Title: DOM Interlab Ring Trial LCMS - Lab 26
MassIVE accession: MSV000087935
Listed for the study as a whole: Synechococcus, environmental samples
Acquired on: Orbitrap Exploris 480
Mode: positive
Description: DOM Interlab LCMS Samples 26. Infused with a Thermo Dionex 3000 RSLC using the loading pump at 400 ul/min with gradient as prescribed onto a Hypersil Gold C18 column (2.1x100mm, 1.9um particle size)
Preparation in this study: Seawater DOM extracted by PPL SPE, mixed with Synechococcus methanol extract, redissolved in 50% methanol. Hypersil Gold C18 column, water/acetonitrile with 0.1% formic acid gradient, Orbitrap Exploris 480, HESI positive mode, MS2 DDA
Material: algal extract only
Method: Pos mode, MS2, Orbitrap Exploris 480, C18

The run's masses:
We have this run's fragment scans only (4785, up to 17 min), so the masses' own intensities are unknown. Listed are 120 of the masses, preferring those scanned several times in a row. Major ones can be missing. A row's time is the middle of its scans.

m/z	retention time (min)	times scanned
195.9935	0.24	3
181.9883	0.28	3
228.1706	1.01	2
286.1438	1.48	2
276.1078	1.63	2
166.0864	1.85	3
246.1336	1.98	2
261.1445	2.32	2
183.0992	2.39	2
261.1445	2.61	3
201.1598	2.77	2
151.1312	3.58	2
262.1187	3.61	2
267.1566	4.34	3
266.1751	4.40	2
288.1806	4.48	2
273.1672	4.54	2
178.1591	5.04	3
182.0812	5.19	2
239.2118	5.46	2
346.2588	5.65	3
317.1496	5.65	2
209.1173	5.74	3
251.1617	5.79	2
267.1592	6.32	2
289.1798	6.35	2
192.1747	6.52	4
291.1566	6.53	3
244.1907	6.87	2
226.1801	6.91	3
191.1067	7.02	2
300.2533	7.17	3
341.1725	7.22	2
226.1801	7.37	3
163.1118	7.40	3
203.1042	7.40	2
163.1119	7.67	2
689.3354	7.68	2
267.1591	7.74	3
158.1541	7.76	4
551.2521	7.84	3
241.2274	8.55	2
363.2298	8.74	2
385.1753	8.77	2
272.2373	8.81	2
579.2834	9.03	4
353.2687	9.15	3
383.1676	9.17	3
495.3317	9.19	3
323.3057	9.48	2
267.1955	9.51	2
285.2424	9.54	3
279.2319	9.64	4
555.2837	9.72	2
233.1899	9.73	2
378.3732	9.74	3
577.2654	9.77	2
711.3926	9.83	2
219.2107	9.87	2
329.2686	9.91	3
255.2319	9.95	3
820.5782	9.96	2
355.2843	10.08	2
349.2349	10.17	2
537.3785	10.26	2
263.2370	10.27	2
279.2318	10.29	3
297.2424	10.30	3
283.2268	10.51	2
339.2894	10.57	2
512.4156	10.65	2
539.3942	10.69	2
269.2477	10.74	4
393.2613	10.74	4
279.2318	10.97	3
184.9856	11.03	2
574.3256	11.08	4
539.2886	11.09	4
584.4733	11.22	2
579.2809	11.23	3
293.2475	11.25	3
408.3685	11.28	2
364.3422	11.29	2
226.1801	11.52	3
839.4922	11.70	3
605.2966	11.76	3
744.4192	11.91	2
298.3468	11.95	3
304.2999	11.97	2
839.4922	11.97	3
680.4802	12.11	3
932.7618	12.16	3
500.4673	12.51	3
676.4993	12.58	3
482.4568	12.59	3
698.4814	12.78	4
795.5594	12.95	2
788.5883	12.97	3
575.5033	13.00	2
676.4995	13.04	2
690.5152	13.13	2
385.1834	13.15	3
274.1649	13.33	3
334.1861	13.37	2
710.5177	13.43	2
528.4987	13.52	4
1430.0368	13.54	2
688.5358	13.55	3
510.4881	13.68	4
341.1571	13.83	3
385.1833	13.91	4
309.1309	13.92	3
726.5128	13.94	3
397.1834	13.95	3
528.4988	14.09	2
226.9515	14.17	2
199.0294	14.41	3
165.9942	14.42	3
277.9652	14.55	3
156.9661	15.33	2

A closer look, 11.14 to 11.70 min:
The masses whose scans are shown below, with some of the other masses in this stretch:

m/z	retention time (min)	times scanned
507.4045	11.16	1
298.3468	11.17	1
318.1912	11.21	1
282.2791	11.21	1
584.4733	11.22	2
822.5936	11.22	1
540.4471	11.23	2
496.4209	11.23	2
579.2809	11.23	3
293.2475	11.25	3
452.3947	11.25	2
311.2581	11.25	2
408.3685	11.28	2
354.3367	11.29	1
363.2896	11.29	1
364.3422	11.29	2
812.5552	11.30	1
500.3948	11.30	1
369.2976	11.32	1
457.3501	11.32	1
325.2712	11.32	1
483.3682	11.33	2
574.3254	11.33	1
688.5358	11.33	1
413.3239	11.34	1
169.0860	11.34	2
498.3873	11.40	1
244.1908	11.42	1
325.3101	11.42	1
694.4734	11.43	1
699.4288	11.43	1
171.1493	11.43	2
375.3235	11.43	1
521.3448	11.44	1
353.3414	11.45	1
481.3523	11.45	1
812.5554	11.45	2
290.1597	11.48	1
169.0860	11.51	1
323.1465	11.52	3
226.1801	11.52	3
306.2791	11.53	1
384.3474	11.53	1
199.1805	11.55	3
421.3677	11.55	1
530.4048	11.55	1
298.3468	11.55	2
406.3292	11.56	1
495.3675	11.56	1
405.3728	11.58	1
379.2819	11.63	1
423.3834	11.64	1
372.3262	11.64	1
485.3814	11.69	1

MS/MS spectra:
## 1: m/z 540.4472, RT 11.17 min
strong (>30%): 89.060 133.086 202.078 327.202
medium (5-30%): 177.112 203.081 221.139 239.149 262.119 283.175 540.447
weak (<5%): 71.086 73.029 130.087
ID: Ion C28H62NO8+, likely [M+NH4]+ of C28H58O8; structure open. Class: Organooxygen compounds.
Possible structures for C28H58O8 [M+NH4]+ (probability): 0.46 CCCCCCCCCCCCCCOCCOCCOCCOCCOCCOCCOCCO | 0.03 CCCCCCCCCCCCC(C)OCCOCCOCCOCCOCCOCCOCCO (in silico) | 0.51 other
Assigned peaks: 71.086 C5H11+ | 73.029 C3H5O2+ | 239.149 C10H23O6+ | 283.175 C12H27O7+ | 327.202 C14H31O8+ | 540.447 precursor

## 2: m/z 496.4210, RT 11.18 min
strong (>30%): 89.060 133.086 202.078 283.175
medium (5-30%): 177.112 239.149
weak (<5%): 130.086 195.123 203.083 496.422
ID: Ion C26H58NO7+, likely [M+NH4]+ of C26H54O7; structure open.
Possible structures for C26H54O7 [M+NH4]+ (probability): 0.48 3,6,9,12,15,18-Hexaoxadotriacontan-1-ol, CCCCCCCCCCCCCCOCCOCCOCCOCCOCCOCCO | 0.52 other
Assigned peaks: 239.149 C10H23O6+ | 283.175 C12H27O7+ | 496.422 precursor

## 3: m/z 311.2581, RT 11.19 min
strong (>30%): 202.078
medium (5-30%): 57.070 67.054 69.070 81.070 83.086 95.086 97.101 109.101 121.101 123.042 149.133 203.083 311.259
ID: Composition C19H35O3+; not identified further.

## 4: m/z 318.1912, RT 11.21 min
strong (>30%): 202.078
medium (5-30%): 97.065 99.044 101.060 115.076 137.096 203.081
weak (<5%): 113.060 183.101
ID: Ion formula probably C15H28NO6+. This spectrum alone may not be enough to confirm it. Much of the strong signal is not assigned to this ion.

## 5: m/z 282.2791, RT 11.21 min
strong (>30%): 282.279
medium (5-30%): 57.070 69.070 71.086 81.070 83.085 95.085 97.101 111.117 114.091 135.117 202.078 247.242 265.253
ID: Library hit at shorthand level: FA 18:1 amide | C18H35NO | [M+H]+. The chain is known only by its carbons and double bonds.
Assigned peaks: 57.070 C4H9+ | 69.070 C5H9+ | 71.086 C5H11+ | 81.070 C6H9+ | 83.085 C6H11+ | 95.085 C7H11+ | 97.101 C7H13+ | 111.117 C8H15+ | 114.091 C6H12NO+ | 135.117 C10H15+ | 247.242 C18H31+ (loss of H2O + NH3) | 265.253 C18H33O+ (loss of NH3) | 282.279 precursor

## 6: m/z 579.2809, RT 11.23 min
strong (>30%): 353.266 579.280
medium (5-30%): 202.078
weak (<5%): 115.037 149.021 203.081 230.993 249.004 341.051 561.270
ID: A weak lead: SQMG 16:0, C25H48O11S, [M+Na]+.
Assigned peaks: 249.004 C6H10NaO7S+ | 353.266 C19H38NaO4+ | 579.280 precursor

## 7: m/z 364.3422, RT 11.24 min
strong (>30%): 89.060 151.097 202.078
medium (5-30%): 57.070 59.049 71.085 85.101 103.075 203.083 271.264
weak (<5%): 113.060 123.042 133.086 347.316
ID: Ion formula probably C20H46NO4+.
Possible structures for C20H42O4 [M+NH4]+ (probability): 0.11 2-[2-(2-tetradecoxyethoxy)ethoxy]ethanol, CCCCCCCCCCCCCCOCCOCCOCCO | 0.89 other
Assigned peaks: 57.070 C4H9+ | 59.049 C3H7O+ | 71.085 C5H11+ | 85.101 C6H13+ | 103.075 C5H11O2+ | 151.097 C6H15O4+ | 271.264 C17H35O2+ | 347.316 C20H43O4+ (loss of NH3)

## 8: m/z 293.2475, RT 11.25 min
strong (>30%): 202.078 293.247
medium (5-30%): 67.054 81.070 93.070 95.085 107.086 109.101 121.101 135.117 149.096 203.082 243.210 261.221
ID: Ion C19H33O2+, likely [M+H]+ of C19H32O2; structure open.
Assigned peaks: 67.054 C5H7+ | 81.070 C6H9+ | 93.070 C7H9+ | 95.085 C7H11+ | 107.086 C8H11+ | 109.101 C8H13+ | 121.101 C9H13+ | 135.117 C10H15+ | 149.096 C10H13O+ | 243.210 C18H27+ | 261.221 C18H29O+ (loss of CH4O) | 293.247 precursor

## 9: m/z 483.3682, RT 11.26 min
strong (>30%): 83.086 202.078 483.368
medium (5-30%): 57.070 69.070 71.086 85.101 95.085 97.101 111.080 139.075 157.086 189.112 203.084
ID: Ion formula probably C28H51O6+. Another ion of the same compound would help confirm this.
Assigned peaks: 57.070 C4H9+ | 69.070 C5H9+ | 71.086 C5H11+ | 83.086 C6H11+ | 85.101 C6H13+ | 95.085 C7H11+ | 97.101 C7H13+ | 111.080 C7H11O+ | 139.075 C8H11O2+ | 157.086 C8H13O3+ | 189.112 C9H17O4+ | 483.368 precursor

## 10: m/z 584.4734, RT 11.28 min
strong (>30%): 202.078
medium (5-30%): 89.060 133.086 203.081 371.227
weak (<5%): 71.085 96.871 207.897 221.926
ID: Ion C30H66NO9+, likely [M+NH4]+ of C30H62O9; structure open.

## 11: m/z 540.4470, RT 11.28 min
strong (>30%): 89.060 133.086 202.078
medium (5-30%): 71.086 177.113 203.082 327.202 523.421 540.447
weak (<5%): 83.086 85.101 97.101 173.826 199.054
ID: Ion C28H62NO8+, likely [M+NH4]+ of C28H58O8; structure open.

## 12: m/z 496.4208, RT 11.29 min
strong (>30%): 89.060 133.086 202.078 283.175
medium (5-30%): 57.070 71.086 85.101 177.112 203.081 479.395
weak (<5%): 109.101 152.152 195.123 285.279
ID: Ion C26H58NO7+, likely [M+NH4]+ of C26H54O7; structure open.
Possible structures for C26H54O7 [M+NH4]+ (probability): 0.48 3,6,9,12,15,18-Hexaoxadotriacontan-1-ol, CCCCCCCCCCCCCCOCCOCCOCCOCCOCCOCCO | 0.52 other
Assigned peaks: 57.070 C4H9+ | 71.086 C5H11+ | 85.101 C6H13+ | 283.175 C12H27O7+ | 479.395 C26H55O7+ (loss of NH3)

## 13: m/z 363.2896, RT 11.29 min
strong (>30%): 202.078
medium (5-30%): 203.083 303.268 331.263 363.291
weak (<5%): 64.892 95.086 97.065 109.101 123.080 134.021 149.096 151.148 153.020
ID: Ion formula probably C23H39O3+. Another ion of the same compound would help confirm this. Much of the strong signal is not assigned to this ion.

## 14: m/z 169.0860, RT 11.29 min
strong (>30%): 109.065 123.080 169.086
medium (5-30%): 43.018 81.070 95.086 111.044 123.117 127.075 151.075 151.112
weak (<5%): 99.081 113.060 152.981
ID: Ion C9H13O3+, likely [M+H]+ of C9H12O3; structure open.
Possible structures for C9H12O3 [M+H]+ (probability): 0.27 3-methyl-2-(3-oxobutyl)-2H-furan-5-one, CC(=O)CCC1OC(=O)C=C1C | 0.14 3,5-dimethyl-5-(2-oxopropyl)furan-2-one, CC(=O)CC1(C)C=C(C)C(=O)O1 | 0.05 CC(=O)CCC1=C(C)COC1=O (in silico) | 0.54 other
Assigned peaks: 43.018 C2H3O+ | 81.070 C6H9+ (loss of C3H4O3) | 95.086 C7H11+ (loss of C2H2O3) | 109.065 C7H9O+ (loss of C2H4O2) | 111.044 C6H7O2+ (loss of C3H6O) | 113.060 C6H9O2+ (loss of C3H4O) | 123.080 C8H11O+ (loss of CH2O2) | 127.075 C7H11O2+ (loss of C2H2O) | 151.075 C9H11O2+ (loss of H2O) | 169.086 precursor

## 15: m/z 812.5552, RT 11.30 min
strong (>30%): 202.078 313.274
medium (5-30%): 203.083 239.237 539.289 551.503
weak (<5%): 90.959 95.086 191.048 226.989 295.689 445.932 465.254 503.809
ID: Fragments are those of a sulfoquinovosyldiacylglycerol. Mass fits SQDG 16:0_16:0, C41H78O12S, as [M+NH4]+. Branching and the place of the chain on the backbone are not determined.
Assigned peaks: 95.086 C7H11+ | 239.237 C16H31O+ | 313.274 C19H37O3+ | 539.289 C25H47O10S+ | 551.503 C35H67O4+

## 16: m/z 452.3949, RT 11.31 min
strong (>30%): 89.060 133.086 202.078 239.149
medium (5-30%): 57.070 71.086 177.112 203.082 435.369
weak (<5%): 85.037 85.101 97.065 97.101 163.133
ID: Ion formula probably C24H54NO6+.
Assigned peaks: 57.070 C4H9+ | 71.086 C5H11+ | 97.065 C6H9O+ | 163.133 C8H19O3+ | 239.149 C10H23O6+

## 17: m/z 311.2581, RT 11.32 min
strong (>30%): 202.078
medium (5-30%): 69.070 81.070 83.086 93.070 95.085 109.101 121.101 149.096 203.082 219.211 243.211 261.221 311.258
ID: Composition C19H35O3+; not identified further.

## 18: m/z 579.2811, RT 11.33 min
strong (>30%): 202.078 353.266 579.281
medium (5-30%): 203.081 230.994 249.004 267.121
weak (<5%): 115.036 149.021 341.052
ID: A weak lead: SQMG 16:0, C25H48O11S, [M+Na]+.
Assigned peaks: 230.994 C6H8NaO6S+ | 249.004 C6H10NaO7S+ | 353.266 C19H38NaO4+ | 579.281 precursor

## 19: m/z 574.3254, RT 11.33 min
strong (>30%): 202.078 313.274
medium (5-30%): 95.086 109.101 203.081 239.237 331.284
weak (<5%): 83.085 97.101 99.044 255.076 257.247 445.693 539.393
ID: A weak lead: SQMG 16:0, C25H48O11S, [M+NH4]+.
Assigned peaks: 95.086 C7H11+ | 109.101 C8H13+ | 239.237 C16H31O+ | 313.274 C19H37O3+ | 331.284 C19H39O4+

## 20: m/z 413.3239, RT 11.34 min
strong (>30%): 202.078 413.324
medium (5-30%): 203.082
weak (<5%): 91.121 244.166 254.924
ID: Ion formula probably C22H46NaO5+. Another ion of the same compound would help confirm this.

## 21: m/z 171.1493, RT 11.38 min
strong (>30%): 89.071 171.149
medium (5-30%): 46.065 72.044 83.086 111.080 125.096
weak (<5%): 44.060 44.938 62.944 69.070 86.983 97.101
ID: Ion C9H19N2O+, likely [M+H]+ of C9H18N2O; structure open.
Possible structures for C9H18N2O [M+H]+ (probability): 0.43 3-Cyclohexyl-1,1-dimethylurea, CN(C)C(=O)NC1CCCCC1 | 0.57 other
Assigned peaks: 46.065 C2H8N+ | 69.070 C5H9+ | 72.044 C3H6NO+ (loss of C6H13N) | 83.086 C6H11+ (loss of C3H8N2O) | 89.071 C3H9N2O+ (loss of C6H10) | 97.101 C7H13+ (loss of C2H6N2O) | 111.080 C7H11O+ (loss of C2H8N2) | 125.096 C8H13O+ (loss of CH6N2) | 171.149 precursor

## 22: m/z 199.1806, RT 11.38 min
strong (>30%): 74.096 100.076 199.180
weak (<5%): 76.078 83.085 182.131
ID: Ion C11H23N2O+, likely [M+H]+ of C11H22N2O; structure open. Class: Organic carbonic acids and derivatives.
Possible structures for C11H22N2O [M+H]+ (probability): 0.20 3-cyclohexyl-1,1-diethylurea, CCN(CC)C(=O)NC1CCCCC1 | 0.80 other
Assigned peaks: 74.096 C4H12N+ | 83.085 C6H11+ | 100.076 C5H10NO+ (loss of C6H13N) | 199.180 precursor

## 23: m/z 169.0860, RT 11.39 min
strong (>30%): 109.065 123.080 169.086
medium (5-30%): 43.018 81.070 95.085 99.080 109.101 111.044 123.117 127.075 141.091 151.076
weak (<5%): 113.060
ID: Ion C9H13O3+, likely [M+H]+ of C9H12O3; structure open.
Possible structures for C9H12O3 [M+H]+ (probability): 0.27 3-methyl-2-(3-oxobutyl)-2H-furan-5-one, CC(=O)CCC1OC(=O)C=C1C | 0.14 3,5-dimethyl-5-(2-oxopropyl)furan-2-one, CC(=O)CC1(C)C=C(C)C(=O)O1 | 0.05 CC(=O)CCC1=C(C)COC1=O (in silico) | 0.54 other
Assigned peaks: 43.018 C2H3O+ | 81.070 C6H9+ (loss of C3H4O3) | 95.085 C7H11+ (loss of C2H2O3) | 99.080 C6H11O+ (loss of C3H2O2) | 109.065 C7H9O+ (loss of C2H4O2) | 111.044 C6H7O2+ (loss of C3H6O) | 113.060 C6H9O2+ (loss of C3H4O) | 123.080 C8H11O+ (loss of CH2O2) | 127.075 C7H11O2+ (loss of C2H2O) | 141.091 C8H13O2+ (loss of CO) | 151.076 C9H11O2+ (loss of H2O) | 169.086 precursor

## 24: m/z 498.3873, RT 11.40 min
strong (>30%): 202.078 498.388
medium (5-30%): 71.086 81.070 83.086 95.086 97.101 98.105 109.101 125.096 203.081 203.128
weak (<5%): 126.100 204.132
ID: Ion formula probably C29H53O6+. What was isolated is the M+1 isotope of that ion.

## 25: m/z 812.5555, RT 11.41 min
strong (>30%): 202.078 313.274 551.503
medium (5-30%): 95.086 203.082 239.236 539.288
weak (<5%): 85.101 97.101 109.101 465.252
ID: The fragments point to sulfoquinovosyldiacylglycerol: SQDG 16:0_16:0, C41H78O12S, [M+NH4]+. Branching and the place of the chain on the backbone are not determined.
Assigned peaks: 95.086 C7H11+ | 239.236 C16H31O+ | 313.274 C19H37O3+ | 465.252 C22H41O8S+ | 539.288 C25H47O10S+ | 551.503 C35H67O4+

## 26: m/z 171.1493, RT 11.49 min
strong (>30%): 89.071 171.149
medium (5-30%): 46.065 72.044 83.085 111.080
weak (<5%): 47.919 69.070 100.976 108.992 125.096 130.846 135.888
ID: Ion C9H19N2O+, likely [M+H]+ of C9H18N2O; structure open.
Possible structures for C9H18N2O [M+H]+ (probability): 0.43 3-Cyclohexyl-1,1-dimethylurea, CN(C)C(=O)NC1CCCCC1 | 0.57 other
Assigned peaks: 46.065 C2H8N+ | 69.070 C5H9+ | 72.044 C3H6NO+ (loss of C6H13N) | 83.085 C6H11+ (loss of C3H8N2O) | 89.071 C3H9N2O+ (loss of C6H10) | 111.080 C7H11O+ (loss of C2H8N2) | 125.096 C8H13O+ (loss of CH6N2) | 171.149 precursor

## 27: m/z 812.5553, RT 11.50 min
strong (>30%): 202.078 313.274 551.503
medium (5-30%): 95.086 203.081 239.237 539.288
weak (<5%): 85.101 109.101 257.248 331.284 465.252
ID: Fragments are those of a sulfoquinovosyldiacylglycerol. Mass fits SQDG 16:0_16:0, C41H78O12S, as [M+NH4]+.
Assigned peaks: 85.101 C6H13+ | 95.086 C7H11+ | 239.237 C16H31O+ | 313.274 C19H37O3+ | 465.252 C22H41O8S+ | 539.288 C25H47O10S+ | 551.503 C35H67O4+

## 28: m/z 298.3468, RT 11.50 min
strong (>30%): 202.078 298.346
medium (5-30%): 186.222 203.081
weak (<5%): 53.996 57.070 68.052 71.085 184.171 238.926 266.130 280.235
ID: Ion formula probably C20H44N+.

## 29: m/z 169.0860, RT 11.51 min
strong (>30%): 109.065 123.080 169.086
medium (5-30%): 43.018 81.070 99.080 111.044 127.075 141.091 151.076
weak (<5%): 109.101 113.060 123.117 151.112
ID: Composition C9H13O3+; not identified further.
Assigned peaks: 43.018 C2H3O+ | 81.070 C6H9+ (loss of C3H4O3) | 99.080 C6H11O+ (loss of C3H2O2) | 109.065 C7H9O+ (loss of C2H4O2) | 111.044 C6H7O2+ (loss of C3H6O) | 123.080 C8H11O+ (loss of CH2O2) | 127.075 C7H11O2+ (loss of C2H2O) | 141.091 C8H13O2+ (loss of CO) | 151.076 C9H11O2+ (loss of H2O) | 169.086 precursor

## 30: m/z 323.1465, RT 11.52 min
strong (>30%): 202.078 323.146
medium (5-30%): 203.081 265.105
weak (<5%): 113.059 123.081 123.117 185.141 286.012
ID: Level 4: C21H23OS+.
Assigned peaks: 265.105 C18H17S+ (loss of C3H6O) | 323.146 precursor

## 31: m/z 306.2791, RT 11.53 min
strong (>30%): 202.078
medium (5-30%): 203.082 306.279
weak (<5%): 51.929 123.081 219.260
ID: Ion formula probably C20H36NO+. Much of the strong signal is not assigned to this ion.

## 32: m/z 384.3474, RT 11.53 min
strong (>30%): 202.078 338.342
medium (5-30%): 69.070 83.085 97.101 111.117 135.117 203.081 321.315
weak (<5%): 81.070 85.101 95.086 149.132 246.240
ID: Ion C23H46NO3+, likely [M+H]+ of C23H45NO3; structure open.

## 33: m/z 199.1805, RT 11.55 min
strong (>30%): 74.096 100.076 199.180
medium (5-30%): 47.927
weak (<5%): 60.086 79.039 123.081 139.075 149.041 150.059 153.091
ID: Ion C11H23N2O+, likely [M+H]+ of C11H22N2O; structure open. Class: Organic carbonic acids and derivatives.
Possible structures for C11H22N2O [M+H]+ (probability): 0.24 3-cyclohexyl-1,1-diethylurea, CCN(CC)C(=O)NC1CCCCC1 | 0.06 3-(cyclopentylmethyl)-1,1-diethylurea, CCN(CC)C(=O)NCC1CCCC1 | 0.70 other
Assigned peaks: 74.096 C4H12N+ | 100.076 C5H10NO+ (loss of C6H13N) | 199.180 precursor

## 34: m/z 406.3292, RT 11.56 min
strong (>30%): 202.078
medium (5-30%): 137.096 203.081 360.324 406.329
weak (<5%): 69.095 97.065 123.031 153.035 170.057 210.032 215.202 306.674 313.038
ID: Appears at about the same time as scan 32, and together they fit one molecule, C23H45NO3, as [M+H]+ there and [M+Na]+ here. That would make the ion C23H45NNaO3+.

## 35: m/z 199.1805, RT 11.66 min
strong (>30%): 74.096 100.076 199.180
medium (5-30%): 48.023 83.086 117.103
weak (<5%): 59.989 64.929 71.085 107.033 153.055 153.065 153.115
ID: Ion C11H23N2O+, likely [M+H]+ of C11H22N2O; structure open. Class: Organic carbonic acids and derivatives.
Possible structures for C11H22N2O [M+H]+ (probability): 0.20 3-cyclohexyl-1,1-diethylurea, CCN(CC)C(=O)NC1CCCCC1 | 0.80 other
Assigned peaks: 74.096 C4H12N+ | 83.086 C6H11+ | 100.076 C5H10NO+ (loss of C6H13N) | 117.103 C5H13N2O+ (loss of C6H10) | 199.180 precursor

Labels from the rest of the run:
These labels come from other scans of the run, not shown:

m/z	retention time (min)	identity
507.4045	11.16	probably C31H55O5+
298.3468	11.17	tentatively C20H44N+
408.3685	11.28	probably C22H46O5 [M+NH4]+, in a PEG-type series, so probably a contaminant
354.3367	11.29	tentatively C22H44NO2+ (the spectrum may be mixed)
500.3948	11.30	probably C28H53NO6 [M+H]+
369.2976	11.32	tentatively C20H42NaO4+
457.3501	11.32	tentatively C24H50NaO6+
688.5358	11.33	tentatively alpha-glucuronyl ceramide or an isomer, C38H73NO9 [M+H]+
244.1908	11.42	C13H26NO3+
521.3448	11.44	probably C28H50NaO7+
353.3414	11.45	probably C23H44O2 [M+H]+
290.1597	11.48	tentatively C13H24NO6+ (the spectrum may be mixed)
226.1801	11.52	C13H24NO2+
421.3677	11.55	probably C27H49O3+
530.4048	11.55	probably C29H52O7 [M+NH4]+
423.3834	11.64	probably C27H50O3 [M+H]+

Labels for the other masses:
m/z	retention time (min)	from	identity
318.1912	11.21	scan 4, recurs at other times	tentatively C15H28NO6+ (the spectrum may be mixed) (perhaps background, or a peak's tail)
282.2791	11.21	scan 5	putatively FA 18:1 amide, C18H35NO [M+H]+, usually a lab contaminant
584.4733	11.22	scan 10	probably C30H62O9 [M+NH4]+, in a PEG-type series, so probably a contaminant
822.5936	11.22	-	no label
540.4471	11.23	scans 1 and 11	probably C28H58O8 [M+NH4]+, in a PEG-type series, so probably a contaminant
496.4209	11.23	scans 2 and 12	probably C26H54O7 [M+NH4]+, in a PEG-type series, so probably a contaminant
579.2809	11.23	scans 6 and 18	tentatively SQMG 16:0, C25H48O11S [M+Na]+
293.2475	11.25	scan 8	probably C19H32O2 [M+H]+
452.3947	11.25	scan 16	tentatively C24H54NO6+, in a PEG-type series, so probably a contaminant
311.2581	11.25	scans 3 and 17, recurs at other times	probably C19H35O3+ (perhaps background, or a peak's tail)
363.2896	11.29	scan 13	tentatively C23H39O3+ (the spectrum may be mixed)
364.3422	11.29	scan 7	tentatively C20H46NO4+, in a PEG-type series, so probably a contaminant
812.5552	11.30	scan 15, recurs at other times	SQDG 16:0_16:0, C41H78O12S [M+NH4]+ (perhaps background, or a peak's tail)
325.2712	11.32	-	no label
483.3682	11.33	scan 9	tentatively C28H51O6+
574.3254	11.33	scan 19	tentatively SQMG 16:0, C25H48O11S [M+NH4]+
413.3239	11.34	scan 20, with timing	probably [M+Na]+ of the molecule that gives 408.3685 (C22H46O5), in a PEG-type series, so probably a contaminant
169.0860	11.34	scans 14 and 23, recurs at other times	probably C9H12O3 [M+H]+ (perhaps background, or a peak's tail)
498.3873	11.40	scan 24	perhaps an isotope peak of C29H53O6+
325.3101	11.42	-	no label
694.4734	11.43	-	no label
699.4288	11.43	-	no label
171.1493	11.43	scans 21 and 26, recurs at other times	probably C9H18N2O [M+H]+ (perhaps background, or a peak's tail)
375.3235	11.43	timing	probably [M+Na]+ of the molecule that gives 353.3414 (C23H44O2)
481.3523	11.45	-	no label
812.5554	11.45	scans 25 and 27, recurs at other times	SQDG 16:0_16:0, C41H78O12S [M+NH4]+ (perhaps background, or a peak's tail)
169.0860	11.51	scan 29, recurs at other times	C9H13O3+ (perhaps background, or a peak's tail)
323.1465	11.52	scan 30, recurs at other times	C21H23OS+ (perhaps background, or a peak's tail)
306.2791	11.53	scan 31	tentatively C20H36NO+ (the spectrum may be mixed)
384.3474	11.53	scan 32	probably C23H45NO3 [M+H]+
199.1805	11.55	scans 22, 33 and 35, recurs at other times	probably C11H22N2O [M+H]+ (perhaps background, or a peak's tail)
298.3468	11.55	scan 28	tentatively C20H44N+
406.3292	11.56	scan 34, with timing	probably [M+Na]+ of the molecule that gives 384.3474 (C23H45NO3)
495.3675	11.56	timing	probably [M+H-H2O]+ of the molecule that gives 530.4048 (C29H52O7)
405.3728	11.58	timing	probably [M+H-H2O]+ of the molecule that gives 423.3834 (C27H50O3)
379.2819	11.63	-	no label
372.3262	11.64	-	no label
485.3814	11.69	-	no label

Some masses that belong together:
- At 11.28 min, 2 masses probably come from one molecule, C22H46O5, in a PEG-type series, so probably a contaminant: 408.3685 [M+NH4]+ and 413.3239 [M+Na]+.
- At 11.45 min, 2 masses probably come from one molecule, C23H44O2: 353.3414 [M+H]+ and 375.3235 [M+Na]+.
- At 11.53 min, 2 masses probably come from one molecule, C23H45NO3: 384.3474 [M+H]+ and 406.3292 [M+Na]+.
- At 11.55 min, 2 masses probably come from one molecule, C29H52O7: 530.4048 [M+NH4]+ and 495.3675 [M+H-H2O]+.
- At 11.64 min, 2 masses probably come from one molecule, C27H50O3: 423.3834 [M+H]+ and 405.3728 [M+H-H2O]+.